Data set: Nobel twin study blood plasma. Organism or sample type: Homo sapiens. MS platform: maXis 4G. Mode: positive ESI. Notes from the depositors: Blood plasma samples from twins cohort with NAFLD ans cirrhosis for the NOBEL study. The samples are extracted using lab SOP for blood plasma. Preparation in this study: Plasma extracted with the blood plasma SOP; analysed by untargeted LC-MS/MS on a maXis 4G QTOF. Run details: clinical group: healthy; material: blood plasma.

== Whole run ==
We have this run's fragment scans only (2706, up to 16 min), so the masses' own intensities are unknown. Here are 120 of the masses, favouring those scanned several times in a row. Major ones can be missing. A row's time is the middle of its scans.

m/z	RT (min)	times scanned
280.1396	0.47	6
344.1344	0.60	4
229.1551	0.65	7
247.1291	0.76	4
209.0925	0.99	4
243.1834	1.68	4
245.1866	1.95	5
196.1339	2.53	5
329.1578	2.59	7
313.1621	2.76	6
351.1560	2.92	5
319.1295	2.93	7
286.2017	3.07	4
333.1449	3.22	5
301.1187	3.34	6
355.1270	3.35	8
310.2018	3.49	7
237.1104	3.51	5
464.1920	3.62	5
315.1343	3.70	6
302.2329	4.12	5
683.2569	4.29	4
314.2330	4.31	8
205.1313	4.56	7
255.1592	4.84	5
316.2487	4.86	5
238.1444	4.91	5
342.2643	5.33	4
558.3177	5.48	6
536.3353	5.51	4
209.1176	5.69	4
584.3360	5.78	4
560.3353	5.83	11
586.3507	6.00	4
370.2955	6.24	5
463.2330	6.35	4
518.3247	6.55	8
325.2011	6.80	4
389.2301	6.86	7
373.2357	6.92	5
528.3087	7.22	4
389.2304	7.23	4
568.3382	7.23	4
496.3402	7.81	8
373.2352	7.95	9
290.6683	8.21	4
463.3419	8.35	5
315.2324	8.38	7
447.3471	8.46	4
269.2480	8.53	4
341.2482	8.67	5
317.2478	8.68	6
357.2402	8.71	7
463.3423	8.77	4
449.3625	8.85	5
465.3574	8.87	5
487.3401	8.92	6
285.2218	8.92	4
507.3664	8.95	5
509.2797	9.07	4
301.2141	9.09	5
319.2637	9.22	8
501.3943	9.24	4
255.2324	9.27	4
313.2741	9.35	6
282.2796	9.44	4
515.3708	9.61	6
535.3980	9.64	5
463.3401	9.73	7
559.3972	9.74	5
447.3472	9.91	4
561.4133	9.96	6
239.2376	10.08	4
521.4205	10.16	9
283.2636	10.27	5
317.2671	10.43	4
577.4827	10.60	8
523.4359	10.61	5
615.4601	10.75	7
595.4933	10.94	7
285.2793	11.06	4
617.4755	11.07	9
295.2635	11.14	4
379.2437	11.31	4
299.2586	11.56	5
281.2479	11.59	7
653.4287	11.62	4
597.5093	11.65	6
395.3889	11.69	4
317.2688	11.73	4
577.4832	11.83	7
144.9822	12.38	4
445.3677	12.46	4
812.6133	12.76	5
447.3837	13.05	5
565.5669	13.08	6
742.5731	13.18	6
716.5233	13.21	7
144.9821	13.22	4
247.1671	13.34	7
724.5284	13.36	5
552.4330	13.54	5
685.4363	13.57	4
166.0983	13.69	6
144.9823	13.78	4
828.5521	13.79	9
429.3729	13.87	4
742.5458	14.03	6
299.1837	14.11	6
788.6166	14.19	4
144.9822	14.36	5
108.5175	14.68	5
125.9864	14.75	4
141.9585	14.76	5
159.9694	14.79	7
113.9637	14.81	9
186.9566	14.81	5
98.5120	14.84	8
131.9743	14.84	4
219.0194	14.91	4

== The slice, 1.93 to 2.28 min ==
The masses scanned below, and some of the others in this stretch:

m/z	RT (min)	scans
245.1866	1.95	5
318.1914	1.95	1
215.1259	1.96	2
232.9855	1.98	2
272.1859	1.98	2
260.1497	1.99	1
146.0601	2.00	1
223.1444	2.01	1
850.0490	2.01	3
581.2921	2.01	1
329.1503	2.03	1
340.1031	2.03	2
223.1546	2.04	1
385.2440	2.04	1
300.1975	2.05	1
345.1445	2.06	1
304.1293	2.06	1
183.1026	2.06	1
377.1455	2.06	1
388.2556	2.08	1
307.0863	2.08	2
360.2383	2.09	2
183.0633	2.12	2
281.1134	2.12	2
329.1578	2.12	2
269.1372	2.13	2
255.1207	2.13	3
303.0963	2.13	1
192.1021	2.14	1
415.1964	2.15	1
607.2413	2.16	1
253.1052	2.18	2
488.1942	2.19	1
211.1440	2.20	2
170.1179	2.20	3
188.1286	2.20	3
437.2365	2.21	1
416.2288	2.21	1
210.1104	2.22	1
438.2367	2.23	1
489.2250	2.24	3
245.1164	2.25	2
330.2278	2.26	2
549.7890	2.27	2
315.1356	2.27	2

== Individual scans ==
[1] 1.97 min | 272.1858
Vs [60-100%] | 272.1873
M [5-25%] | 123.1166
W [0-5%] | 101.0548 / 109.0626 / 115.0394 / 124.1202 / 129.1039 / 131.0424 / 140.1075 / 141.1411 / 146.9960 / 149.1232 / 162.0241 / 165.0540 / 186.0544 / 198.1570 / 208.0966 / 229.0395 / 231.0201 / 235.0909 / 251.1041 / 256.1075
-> Ion formula probably C14H26NO4+.

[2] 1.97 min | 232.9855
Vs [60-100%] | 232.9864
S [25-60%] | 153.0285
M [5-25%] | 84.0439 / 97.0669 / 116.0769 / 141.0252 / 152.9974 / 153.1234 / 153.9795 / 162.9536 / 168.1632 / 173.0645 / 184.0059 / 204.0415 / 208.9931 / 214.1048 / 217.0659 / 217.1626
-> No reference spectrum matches. No formula scored well. Neutral losses: SO3 to 153.0285.

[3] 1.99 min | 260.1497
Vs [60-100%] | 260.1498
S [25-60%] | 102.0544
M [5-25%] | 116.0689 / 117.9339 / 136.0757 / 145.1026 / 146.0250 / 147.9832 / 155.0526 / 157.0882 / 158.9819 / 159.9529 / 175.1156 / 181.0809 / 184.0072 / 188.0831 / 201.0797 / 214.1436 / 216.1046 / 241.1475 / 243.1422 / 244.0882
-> Ion formula probably C12H22NO5+.

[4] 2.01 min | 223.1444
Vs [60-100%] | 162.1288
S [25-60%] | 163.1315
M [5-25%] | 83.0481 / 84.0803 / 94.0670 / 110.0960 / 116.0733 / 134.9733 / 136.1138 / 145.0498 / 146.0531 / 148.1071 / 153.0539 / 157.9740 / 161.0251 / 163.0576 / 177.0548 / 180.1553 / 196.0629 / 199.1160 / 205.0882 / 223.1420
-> Ion formula probably C12H19N2O2+.
Fragment ions:
m/z 84.0803 C5H10N+
m/z 110.0960 C7H12N+
m/z 162.1288 C11H16N+ loss of CH3NO2
m/z 223.1420 C12H19N2O2+ precursor

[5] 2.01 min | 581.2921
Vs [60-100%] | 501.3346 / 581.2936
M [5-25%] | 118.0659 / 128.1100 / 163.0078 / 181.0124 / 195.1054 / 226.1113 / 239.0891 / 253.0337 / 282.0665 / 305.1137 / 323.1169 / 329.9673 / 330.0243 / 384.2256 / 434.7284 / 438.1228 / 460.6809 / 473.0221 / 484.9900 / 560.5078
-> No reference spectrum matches. No formula scored well. Neutral losses: SO3 to 501.3346. Fragments with one fitting formula: 118.0659 C8H8N+.

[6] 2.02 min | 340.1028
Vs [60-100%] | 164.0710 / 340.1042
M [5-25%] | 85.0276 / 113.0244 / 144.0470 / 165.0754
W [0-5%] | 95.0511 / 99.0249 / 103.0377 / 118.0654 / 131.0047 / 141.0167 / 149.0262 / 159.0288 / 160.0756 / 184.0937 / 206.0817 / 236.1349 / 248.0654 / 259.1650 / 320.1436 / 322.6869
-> Composition C15H18NO8+; not identified further. This scan alone may not settle the call.
Fragment ions:
m/z 85.0276 C4H5O2+
m/z 113.0244 C5H5O3+
m/z 164.0710 C9H10NO2+
m/z 206.0817 C11H12NO3+
m/z 340.1042 C15H18NO8+ precursor

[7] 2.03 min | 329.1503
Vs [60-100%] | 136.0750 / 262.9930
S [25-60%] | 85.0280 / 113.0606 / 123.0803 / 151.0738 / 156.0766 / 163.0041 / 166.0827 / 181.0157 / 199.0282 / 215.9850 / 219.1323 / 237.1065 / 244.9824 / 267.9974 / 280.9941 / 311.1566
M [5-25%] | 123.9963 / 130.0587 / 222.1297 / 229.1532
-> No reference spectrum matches. No formula scored well. Fragments with one fitting formula: 156.0766 C6H10N3O2+, 123.0803 C8H11O+, 85.0280 C4H5O2+.

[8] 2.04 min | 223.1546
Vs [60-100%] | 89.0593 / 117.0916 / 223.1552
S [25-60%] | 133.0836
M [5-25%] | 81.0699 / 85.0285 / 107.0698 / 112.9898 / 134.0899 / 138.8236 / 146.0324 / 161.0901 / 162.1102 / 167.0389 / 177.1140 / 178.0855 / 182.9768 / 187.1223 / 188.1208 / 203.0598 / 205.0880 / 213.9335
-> Ion C10H23O5+, likely [M+H]+ of C10H22O5; structure open.

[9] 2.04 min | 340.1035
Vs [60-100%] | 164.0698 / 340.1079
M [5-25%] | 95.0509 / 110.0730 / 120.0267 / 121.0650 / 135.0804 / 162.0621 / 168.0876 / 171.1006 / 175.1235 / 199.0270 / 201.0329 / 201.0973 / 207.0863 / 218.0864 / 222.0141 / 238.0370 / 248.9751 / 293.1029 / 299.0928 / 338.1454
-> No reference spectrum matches. No formula scored well. Fragments with one fitting formula: 135.0804 C9H11O+, 121.0650 C8H9O+.

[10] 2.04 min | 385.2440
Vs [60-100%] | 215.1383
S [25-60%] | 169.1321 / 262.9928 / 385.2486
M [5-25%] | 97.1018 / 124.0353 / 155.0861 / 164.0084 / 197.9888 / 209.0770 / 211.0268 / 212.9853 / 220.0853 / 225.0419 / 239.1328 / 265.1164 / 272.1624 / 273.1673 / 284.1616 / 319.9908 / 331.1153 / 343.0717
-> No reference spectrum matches. No formula scored well. Fragments with one fitting formula: 155.0861 C12H11+, 97.1018 C7H13+.

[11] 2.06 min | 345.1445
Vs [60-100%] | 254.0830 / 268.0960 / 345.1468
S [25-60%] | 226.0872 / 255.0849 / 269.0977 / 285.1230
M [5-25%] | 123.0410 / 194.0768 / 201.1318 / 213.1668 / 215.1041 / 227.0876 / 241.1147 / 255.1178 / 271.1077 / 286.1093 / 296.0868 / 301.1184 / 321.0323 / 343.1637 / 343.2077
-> Ion C18H21N2O5+, likely [M+H]+ of C18H20N2O5; structure open.

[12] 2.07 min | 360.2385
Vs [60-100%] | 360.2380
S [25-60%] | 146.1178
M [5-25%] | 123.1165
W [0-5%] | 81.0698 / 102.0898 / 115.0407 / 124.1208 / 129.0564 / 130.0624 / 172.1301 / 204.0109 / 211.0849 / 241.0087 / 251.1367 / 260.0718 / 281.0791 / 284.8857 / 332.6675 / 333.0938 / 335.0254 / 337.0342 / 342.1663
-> Ion formula probably C18H34NO6+.
Structure candidates for C18H33NO6 [M+H]+, most likely first:
COC(=O)CCC(=O)OC1CC(C)(C)N(OCC(C)(C)O)C(C)(C)C1 0.31
CC(C)(O)CON1C(C)(C)CC(OC(=O)CCCC(=O)O)CC1(C)C 0.09
none of these 0.60
Fragment ions:
m/z 81.0698 C6H9+
m/z 123.1165 C9H15+
m/z 146.1178 C7H16NO2+
m/z 360.2380 C18H34NO6+ precursor

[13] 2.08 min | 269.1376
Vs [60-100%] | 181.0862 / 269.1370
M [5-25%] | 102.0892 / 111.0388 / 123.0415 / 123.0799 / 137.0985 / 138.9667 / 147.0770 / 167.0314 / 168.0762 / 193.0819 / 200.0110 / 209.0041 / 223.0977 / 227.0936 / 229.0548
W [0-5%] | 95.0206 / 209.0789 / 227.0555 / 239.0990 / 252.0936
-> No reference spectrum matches. No formula scored well. Neutral losses: C6H10O4 to 123.0799. Fragments with one fitting formula: 147.0770 C5H11N2O3+.

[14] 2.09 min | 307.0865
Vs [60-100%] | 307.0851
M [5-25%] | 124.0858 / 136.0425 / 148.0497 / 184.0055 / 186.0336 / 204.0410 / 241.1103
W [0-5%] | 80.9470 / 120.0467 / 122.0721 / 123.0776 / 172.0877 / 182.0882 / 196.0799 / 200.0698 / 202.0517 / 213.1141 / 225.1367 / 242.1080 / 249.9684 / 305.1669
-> Ion C13H15N4O3S+, likely [M+H]+ of C13H14N4O3S; structure open.

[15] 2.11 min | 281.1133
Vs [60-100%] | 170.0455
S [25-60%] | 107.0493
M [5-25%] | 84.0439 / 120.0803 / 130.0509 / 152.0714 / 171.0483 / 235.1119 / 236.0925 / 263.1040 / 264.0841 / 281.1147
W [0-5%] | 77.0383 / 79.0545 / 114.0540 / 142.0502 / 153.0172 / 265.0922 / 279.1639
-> Ion C13H17N2O5+, likely [M+H]+ of C13H16N2O5; structure open. Class: Carboxylic acids and derivatives.
Structure candidates for C13H16N2O5 [M+H]+, most likely first:
5-amino-5-oxo-2-[(2-phenoxyacetyl)amino]pentanoic acid, NC(=O)CCC(NC(=O)COc1ccccc1)C(=O)O (in silico) 0.22
none of these 0.78
Fragment ions:
m/z 84.0439 C4H6NO+
m/z 107.0493 C7H7O+
m/z 120.0803 C8H10N+
m/z 130.0509 C5H8NO3+
m/z 152.0714 C8H10NO2+
m/z 170.0455 C7H8NO4+
m/z 236.0925 C12H14NO4+ loss of CH3NO
m/z 263.1040 C13H15N2O4+ loss of H2O
m/z 281.1147 C13H17N2O5+ precursor

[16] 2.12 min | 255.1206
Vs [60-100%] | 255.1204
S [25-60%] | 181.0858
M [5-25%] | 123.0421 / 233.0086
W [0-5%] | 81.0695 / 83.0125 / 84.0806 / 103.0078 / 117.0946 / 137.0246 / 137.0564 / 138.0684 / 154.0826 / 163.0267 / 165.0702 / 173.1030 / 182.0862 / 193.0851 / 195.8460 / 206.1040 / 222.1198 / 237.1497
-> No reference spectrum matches. No formula scored well. Fragments with one fitting formula: 173.1030 C6H13N4O2+, 84.0806 C5H10N+, 83.0125 C4H3O2+, 81.0695 C6H9+.

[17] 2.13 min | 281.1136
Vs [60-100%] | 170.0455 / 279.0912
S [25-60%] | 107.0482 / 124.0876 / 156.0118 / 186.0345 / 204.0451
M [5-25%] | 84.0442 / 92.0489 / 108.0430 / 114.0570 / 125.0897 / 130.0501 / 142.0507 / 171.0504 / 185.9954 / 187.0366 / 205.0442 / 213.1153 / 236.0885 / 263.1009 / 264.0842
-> Composition C13H17N2O5+; not identified further. This scan alone may not settle the call.

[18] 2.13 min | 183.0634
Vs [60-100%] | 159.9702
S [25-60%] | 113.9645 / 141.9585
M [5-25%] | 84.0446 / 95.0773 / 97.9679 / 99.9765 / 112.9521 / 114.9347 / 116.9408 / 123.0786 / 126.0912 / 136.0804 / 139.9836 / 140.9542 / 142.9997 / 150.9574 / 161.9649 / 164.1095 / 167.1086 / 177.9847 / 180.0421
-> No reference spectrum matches. No formula scored well.

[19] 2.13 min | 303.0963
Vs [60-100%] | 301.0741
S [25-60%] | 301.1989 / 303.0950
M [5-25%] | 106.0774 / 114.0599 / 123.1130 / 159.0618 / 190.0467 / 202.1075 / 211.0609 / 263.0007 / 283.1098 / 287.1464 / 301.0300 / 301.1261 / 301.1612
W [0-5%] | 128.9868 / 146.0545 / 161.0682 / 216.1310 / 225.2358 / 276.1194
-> Comes out with scan 15, and the two masses fit one molecule, C13H16N2O5, as [M+H]+ there and [M+Na]+ here. That would make the ion C13H16N2NaO5+.

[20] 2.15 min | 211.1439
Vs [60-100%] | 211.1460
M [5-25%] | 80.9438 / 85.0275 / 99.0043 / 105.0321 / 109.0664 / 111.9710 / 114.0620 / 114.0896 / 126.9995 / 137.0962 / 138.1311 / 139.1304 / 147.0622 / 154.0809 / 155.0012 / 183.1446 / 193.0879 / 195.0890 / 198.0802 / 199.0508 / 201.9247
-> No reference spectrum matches. No formula scored well. Fragments with one fitting formula: 137.0962 C9H13O+.

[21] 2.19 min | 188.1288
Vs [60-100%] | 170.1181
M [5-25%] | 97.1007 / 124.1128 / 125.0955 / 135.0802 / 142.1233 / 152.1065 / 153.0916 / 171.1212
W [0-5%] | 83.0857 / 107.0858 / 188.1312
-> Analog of Azelaic acid (O=C(O)CCCCCCCC(=O)O); mass difference -0.9840, +HN -O. Likely C9H17NO3, observed as [M+H]+. Suggests O replaced by NH (such as acid to amide). The link is tentative.
Fragment ions:
m/z 83.0857 C6H11+
m/z 97.1007 C7H13+ loss of C2H5NO3
m/z 107.0858 C8H11+
m/z 124.1128 C8H14N+ loss of CH2O2 + H2O
m/z 125.0955 C8H13O+ loss of CH5NO2
m/z 135.0802 C9H11O+ loss of 2 H2O + NH3
m/z 142.1233 C8H16NO+ loss of CH2O2
m/z 152.1065 C9H14NO+ loss of 2 H2O
m/z 153.0916 C9H13O2+ loss of H2O + NH3
m/z 170.1181 C9H16NO2+ loss of H2O

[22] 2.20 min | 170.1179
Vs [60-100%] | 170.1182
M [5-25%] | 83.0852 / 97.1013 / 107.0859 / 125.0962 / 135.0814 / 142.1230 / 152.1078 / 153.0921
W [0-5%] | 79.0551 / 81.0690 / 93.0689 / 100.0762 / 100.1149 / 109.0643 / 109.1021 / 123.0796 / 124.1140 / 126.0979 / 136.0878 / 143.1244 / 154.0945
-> Elutes with scan 21, and the two masses fit one molecule, C9H17NO3, as [M+H]+ there and [M+H-H2O]+ here. So this ion is probably C9H16NO2+.
Fragment ions:
m/z 79.0551 C6H7+ loss of C3H9NO2
m/z 81.0690 C6H9+ loss of C3H7NO2
m/z 83.0852 C6H11+ loss of C3H5NO2
m/z 97.1013 C7H13+ loss of C2H3NO2
m/z 100.0762 C5H10NO+ loss of C4H6O
m/z 107.0859 C8H11+ loss of CH5NO2
m/z 109.0643 C7H9O+ loss of C2H7NO
m/z 109.1021 C8H13+ loss of CH3NO2
m/z 123.0796 C8H11O+ loss of CH5NO
m/z 125.0962 C8H13O+ loss of CH3NO
m/z 135.0814 C9H11O+ loss of H2O + NH3
m/z 142.1230 C8H16NO+ loss of CO
m/z 152.1078 C9H14NO+ loss of H2O
m/z 153.0921 C9H13O2+ loss of NH3
m/z 170.1182 C9H16NO2+ precursor

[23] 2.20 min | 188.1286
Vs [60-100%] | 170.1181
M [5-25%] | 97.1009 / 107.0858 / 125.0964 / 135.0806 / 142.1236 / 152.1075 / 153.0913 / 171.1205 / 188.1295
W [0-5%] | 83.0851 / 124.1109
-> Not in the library, but it fragments like Azelaic acid (O=C(O)CCCCCCCC(=O)O) offset by -0.9840 = +HN -O. Formula C9H17NO3, [M+H]+. Reads as O replaced by NH (such as acid to amide). Treat the relationship as a lead only.
Fragment ions:
m/z 83.0851 C6H11+
m/z 97.1009 C7H13+ loss of C2H5NO3
m/z 107.0858 C8H11+
m/z 125.0964 C8H13O+ loss of CH5NO2
m/z 135.0806 C9H11O+ loss of 2 H2O + NH3
m/z 142.1236 C8H16NO+ loss of CH2O2
m/z 152.1075 C9H14NO+ loss of 2 H2O
m/z 153.0913 C9H13O2+ loss of H2O + NH3
m/z 170.1181 C9H16NO2+ loss of H2O
m/z 188.1295 C9H18NO3+ precursor

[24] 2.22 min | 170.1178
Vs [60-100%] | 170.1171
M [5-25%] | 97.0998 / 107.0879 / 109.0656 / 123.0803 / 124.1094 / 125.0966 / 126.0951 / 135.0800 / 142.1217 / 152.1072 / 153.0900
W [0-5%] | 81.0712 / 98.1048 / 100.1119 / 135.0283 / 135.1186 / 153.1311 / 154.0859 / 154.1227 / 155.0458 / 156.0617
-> Elutes with scan 21, and the two masses fit one molecule, C9H17NO3, as [M+H]+ there and [M+H-H2O]+ here. So this ion is probably C9H16NO2+.

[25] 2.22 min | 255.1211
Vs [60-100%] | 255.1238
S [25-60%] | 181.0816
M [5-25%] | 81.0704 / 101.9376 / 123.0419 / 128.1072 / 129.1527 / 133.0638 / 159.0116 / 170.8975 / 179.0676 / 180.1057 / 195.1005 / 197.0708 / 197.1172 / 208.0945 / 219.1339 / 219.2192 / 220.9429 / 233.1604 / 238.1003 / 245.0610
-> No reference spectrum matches. No formula scored well. Neutral losses: C2H4O2 to 195.1005. Fragments with one fitting formula: 81.0704 C6H9+.

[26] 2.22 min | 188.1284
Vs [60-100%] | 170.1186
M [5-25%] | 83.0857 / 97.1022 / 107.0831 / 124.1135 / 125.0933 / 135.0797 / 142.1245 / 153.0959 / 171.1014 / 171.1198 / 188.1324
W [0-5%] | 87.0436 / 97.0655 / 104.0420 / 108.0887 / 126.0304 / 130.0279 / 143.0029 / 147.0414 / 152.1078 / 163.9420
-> Ion C9H18NO3+, likely [M+H]+ of C9H17NO3; structure open. This scan alone may not settle the call.
Structure candidates for C9H17NO3 [M+H]+, most likely first:
8-amino-7-oxononanoic acid, CC(N)C(=O)CCCCCC(=O)O 0.25
none of these 0.75
Fragment ions:
m/z 83.0857 C6H11+
m/z 97.0655 C6H9O+ loss of C3H9NO2
m/z 97.1022 C7H13+ loss of C2H5NO3
m/z 135.0797 C9H11O+ loss of 2 H2O + NH3
m/z 170.1186 C9H16NO2+ loss of H2O
m/z 171.1014 C9H15O3+ loss of NH3

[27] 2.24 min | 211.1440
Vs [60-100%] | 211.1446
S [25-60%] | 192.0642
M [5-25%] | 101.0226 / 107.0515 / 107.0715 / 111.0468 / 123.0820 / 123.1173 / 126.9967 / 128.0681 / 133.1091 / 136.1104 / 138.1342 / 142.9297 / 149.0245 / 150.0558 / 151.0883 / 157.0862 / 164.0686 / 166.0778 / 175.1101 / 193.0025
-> Ion formula probably C11H19N2O2+.

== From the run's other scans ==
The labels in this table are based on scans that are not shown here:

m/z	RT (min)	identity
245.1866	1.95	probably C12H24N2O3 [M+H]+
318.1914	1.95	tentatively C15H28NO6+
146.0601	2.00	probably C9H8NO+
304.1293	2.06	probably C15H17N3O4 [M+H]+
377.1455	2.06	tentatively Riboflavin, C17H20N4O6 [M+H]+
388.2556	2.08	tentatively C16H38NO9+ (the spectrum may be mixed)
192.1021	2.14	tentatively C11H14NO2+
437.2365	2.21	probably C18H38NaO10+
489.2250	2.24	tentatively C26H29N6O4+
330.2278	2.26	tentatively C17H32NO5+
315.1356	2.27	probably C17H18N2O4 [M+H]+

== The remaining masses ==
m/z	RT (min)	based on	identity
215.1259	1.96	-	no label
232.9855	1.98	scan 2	no label
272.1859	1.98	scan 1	tentatively C14H26NO4+
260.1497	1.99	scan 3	tentatively C12H22NO5+
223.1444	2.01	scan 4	tentatively C12H19N2O2+
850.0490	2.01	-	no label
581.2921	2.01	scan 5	no label
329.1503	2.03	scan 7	no label
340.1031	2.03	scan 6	probably C15H18NO8+
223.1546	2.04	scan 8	probably C10H22O5 [M+H]+
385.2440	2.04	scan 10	no label
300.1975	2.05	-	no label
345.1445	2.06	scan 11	probably C18H20N2O5 [M+H]+
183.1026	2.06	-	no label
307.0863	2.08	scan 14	probably C13H14N4O3S [M+H]+
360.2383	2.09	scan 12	tentatively C18H34NO6+
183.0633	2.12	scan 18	no label
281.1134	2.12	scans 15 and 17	probably C13H16N2O5 [M+H]+
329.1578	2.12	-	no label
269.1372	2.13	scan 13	no label
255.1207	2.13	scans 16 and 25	no label
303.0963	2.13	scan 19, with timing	probably [M+Na]+ of the molecule that gives 281.1134 (C13H16N2O5)
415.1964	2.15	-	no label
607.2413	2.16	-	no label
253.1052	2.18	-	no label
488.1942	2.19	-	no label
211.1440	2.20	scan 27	tentatively C11H19N2O2+
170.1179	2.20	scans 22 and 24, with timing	probably [M+H-H2O]+ of the molecule that gives 188.1286 (C9H17NO3)
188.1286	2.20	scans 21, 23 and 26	probably C9H17NO3 [M+H]+
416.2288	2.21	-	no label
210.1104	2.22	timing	probably [M+Na]+ of the molecule that gives 188.1286 (C9H17NO3)
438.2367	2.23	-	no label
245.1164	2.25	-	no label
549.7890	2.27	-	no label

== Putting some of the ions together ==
- At 2.12 min, 2 masses probably come from one molecule, C13H16N2O5: 281.1134 [M+H]+ and 303.0963 [M+Na]+.
- At 2.20 min, 3 masses probably come from one molecule, C9H17NO3: 188.1286 [M+H]+, 210.1104 [M+Na]+ and 170.1179 [M+H-H2O]+.